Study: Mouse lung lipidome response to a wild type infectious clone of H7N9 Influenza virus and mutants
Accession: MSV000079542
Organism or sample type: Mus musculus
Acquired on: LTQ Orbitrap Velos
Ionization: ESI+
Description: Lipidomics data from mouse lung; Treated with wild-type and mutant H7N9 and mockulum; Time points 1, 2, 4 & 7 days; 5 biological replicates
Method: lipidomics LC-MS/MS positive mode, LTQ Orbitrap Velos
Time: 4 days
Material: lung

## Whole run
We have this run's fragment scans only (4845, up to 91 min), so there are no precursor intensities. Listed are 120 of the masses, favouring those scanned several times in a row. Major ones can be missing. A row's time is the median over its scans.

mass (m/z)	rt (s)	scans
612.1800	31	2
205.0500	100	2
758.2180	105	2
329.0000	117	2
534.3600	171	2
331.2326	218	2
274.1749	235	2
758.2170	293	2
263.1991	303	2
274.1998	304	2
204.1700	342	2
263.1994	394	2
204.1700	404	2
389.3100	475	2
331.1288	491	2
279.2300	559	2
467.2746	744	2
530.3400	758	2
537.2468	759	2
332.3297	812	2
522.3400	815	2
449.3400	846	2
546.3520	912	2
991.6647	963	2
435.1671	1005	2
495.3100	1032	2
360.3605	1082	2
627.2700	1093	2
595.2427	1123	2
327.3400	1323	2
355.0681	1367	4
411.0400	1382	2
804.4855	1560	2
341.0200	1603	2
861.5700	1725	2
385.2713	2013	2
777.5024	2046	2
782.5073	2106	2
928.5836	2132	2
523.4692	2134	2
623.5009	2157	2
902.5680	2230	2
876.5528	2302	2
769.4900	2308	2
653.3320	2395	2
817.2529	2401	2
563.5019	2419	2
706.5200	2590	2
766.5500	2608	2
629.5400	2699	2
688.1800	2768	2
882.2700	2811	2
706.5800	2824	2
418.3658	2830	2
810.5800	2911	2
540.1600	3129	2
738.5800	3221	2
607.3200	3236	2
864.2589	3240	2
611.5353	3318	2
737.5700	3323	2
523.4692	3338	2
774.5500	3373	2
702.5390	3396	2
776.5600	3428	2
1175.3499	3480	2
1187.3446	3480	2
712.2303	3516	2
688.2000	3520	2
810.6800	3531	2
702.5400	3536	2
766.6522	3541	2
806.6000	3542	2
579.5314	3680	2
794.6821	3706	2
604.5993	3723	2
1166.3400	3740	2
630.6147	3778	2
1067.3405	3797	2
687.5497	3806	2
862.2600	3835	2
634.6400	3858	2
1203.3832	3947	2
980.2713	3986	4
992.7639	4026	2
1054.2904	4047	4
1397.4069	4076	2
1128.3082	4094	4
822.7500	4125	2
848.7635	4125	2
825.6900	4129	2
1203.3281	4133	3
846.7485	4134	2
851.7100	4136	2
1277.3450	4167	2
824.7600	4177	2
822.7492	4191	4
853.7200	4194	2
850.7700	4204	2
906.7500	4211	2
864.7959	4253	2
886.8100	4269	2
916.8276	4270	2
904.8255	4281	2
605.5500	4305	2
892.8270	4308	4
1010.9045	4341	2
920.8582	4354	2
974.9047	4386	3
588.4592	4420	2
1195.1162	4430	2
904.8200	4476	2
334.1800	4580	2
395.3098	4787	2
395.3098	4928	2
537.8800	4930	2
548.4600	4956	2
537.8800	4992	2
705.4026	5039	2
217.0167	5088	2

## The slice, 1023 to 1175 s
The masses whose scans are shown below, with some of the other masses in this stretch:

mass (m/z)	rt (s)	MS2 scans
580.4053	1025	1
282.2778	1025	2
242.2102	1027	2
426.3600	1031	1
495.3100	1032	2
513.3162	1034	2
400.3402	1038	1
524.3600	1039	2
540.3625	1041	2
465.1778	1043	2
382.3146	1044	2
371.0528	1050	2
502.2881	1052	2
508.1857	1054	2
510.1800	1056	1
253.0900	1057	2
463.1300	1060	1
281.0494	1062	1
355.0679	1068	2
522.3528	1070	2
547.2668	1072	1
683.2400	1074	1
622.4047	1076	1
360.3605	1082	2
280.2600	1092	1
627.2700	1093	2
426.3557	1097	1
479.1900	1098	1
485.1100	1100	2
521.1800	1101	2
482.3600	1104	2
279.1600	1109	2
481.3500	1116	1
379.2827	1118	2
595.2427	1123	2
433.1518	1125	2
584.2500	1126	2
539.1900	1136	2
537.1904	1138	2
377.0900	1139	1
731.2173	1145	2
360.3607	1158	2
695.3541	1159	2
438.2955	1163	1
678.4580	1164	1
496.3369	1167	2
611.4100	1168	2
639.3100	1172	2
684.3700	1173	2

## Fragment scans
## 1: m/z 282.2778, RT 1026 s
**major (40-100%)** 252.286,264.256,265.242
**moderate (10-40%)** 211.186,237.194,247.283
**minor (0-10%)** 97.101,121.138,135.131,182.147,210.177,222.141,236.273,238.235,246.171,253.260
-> Composition C18H36NO+; not identified further. A better scan would help confirm this. Much of the strong signal is not assigned to this ion.

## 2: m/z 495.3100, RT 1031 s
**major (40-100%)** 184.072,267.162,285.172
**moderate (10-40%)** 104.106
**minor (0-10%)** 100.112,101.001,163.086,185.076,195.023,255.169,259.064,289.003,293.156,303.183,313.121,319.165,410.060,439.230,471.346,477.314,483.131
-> By mass alone: 104.106 C5H14NO+, 100.112 C6H14N+. Often a marker: 104.106 (choline); isomers are possible. No confident formula. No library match.

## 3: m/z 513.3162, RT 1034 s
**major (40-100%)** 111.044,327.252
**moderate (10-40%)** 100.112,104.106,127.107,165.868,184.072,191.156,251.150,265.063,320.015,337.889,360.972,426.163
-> By mass alone: 111.044 C6H7O2+, 104.106 C5H14NO+, 100.112 C6H14N+. Often a marker: 104.106 (choline); isomers are possible. No confident formula. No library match.

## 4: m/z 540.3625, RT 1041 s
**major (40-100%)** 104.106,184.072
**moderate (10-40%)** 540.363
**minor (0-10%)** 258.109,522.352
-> Peaks explained: 522.352 C26H53NO7P+, 184.072 C5H15NO4P+, 104.106 C5H14NO+. Likely formula C26H54NO8P ([M+H]+, ion C26H55NO8P+). (p = 0.91) Class: Glycerophospholipids.

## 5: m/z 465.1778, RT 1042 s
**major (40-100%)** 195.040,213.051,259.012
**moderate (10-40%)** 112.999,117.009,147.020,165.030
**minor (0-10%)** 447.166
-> Candidate ion formulas, none certain: C20H35O8P2+ 0.47. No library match.

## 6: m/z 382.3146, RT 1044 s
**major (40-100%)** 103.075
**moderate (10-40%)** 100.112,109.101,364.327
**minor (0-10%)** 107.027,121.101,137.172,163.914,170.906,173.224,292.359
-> By mass alone: 121.101 C9H13+, 109.101 C8H13+, 103.075 C5H11O2+, 100.112 C6H14N+. No confident formula. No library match.

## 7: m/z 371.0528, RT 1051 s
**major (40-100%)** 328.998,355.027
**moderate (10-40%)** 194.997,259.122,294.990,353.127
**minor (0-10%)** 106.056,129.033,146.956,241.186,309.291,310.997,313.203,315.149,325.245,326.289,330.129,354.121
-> Likely metal adduct ion. A better scan would help confirm this. (p = 0.76)

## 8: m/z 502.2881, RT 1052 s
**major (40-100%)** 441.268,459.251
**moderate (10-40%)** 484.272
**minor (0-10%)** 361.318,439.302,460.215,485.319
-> Composition C23H46NNaO7P+; not identified further. A better scan would help confirm this.

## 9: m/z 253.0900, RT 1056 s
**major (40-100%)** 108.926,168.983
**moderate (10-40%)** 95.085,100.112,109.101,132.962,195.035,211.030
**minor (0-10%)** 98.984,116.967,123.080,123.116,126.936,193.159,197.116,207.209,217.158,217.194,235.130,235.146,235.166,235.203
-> By mass alone: 123.116 C9H15+, 109.101 C8H13+, 95.085 C7H11+. No confident formula. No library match.

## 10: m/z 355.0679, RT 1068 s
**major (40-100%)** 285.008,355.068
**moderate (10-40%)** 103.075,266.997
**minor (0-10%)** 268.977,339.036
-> Likely siloxane background ion. (p = 0.95)

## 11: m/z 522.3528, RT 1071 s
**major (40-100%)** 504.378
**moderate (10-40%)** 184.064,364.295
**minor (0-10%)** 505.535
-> Best ion formula, uncertain: C26H53NO7P+. Much of the strong signal is not assigned to this ion.

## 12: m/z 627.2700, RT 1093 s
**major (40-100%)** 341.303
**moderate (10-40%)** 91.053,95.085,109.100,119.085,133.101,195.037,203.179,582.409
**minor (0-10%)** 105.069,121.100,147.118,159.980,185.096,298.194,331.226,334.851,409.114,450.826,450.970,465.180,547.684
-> By mass alone: 133.101 C10H13+, 119.085 C9H11+, 109.100 C8H13+, 95.085 C7H11+, 91.053 C7H7+. No confident formula. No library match.

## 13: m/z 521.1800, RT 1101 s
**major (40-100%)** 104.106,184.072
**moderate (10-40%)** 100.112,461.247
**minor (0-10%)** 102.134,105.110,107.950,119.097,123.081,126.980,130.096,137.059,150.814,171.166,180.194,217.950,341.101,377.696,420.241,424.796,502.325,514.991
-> By mass alone: 137.059 C8H9O2+, 104.106 C5H14NO+, 100.112 C6H14N+. Often a marker: 104.106 (choline); isomers are possible. No confident formula. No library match.

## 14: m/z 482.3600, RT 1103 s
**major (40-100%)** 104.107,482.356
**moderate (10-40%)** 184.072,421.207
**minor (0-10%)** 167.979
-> Fragment formulas: 184.072 C5H15NO4P+, 104.107 C5H14NO+. Probably LPC O-16:0, C24H52NO6P, as [M+H]+. (p = 0.82)

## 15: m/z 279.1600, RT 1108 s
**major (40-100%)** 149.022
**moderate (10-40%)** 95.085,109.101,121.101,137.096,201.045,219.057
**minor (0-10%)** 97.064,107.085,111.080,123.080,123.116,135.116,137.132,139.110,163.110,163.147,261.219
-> By mass alone: 137.096 C9H13O+, 135.116 C10H15+, 121.101 C9H13+, 109.101 C8H13+, 95.085 C7H11+. Candidate ion formulas, none certain: C13H27O4S+ 0.38. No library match.

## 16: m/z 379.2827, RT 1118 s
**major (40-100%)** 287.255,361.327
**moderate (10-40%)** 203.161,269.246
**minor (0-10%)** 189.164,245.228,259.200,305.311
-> Composition C23H39O4+; not identified further. A better scan would help confirm this. Much of the strong signal is not assigned to this ion.

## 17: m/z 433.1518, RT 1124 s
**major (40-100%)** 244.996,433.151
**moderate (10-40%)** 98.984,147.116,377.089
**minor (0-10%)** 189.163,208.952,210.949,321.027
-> Precursor loses C4H8 to 377.089. By mass alone: 147.116 C11H15+. No confident formula. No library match.

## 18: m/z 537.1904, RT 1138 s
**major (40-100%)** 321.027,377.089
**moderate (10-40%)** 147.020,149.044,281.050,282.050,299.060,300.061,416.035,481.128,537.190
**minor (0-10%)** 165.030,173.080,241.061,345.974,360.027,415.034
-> Precursor loses C4H8 to 481.128. By mass alone: 149.044 C5H9O5+. No confident formula. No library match.

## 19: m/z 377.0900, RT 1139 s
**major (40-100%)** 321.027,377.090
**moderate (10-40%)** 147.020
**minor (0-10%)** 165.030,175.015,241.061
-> Probably not a sample metabolite as such: calcium adduct ion, CaC17H21O7+. (p = 0.78)

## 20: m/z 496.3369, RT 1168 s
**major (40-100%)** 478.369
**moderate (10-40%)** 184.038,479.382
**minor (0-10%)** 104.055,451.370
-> Best ion formula, uncertain: C24H51NO7P+. Much of the strong signal is not assigned to this ion.

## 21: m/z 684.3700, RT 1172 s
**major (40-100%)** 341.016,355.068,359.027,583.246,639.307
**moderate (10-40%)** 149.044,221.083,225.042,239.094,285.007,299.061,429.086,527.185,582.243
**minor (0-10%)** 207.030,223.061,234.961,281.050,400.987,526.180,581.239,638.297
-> Likely siloxane background ion. (p = 0.95)

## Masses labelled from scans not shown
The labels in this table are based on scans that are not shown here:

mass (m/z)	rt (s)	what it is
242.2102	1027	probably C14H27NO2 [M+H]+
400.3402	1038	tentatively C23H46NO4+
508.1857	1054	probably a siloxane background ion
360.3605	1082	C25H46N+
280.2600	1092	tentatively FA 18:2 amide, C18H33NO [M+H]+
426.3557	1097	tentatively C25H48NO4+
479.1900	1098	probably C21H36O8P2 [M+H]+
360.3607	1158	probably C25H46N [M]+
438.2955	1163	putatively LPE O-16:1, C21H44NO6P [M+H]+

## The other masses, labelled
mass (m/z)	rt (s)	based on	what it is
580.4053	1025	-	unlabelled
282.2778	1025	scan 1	probably C18H36NO+ (the spectrum may be mixed)
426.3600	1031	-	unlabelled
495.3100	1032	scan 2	unlabelled
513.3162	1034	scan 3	unlabelled
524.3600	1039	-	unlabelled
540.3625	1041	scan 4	probably C26H54NO8P [M+H]+
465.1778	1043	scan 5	unlabelled
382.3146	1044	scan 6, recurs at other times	unlabelled (perhaps background, or a peak's tail)
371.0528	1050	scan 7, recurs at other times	probably a metal adduct ion (perhaps background, or a peak's tail)
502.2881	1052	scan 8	probably C23H46NNaO7P+
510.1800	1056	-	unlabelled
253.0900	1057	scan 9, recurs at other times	unlabelled (perhaps background, or a peak's tail)
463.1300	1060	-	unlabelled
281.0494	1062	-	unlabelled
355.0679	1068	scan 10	probably a siloxane background ion
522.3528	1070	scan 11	tentatively C26H53NO7P+ (the spectrum may be mixed)
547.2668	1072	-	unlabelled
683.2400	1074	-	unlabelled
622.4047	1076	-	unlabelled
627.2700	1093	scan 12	unlabelled
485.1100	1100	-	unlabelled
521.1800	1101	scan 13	unlabelled
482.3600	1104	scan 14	likely LPC O-16:0, C24H52NO6P [M+H]+
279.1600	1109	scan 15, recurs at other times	unlabelled (perhaps background, or a peak's tail)
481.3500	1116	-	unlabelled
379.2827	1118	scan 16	probably C23H39O4+ (the spectrum may be mixed)
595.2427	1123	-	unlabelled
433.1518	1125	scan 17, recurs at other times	unlabelled (perhaps background, or a peak's tail)
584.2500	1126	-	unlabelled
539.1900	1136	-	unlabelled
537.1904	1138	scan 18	unlabelled
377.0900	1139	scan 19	probably a calcium adduct ion
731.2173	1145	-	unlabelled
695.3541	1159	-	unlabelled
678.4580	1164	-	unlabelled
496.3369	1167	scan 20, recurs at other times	tentatively C24H51NO7P+ (the spectrum may be mixed) (perhaps background, or a peak's tail)
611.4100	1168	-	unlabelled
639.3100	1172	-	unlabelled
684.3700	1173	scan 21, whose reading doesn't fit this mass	unlabelled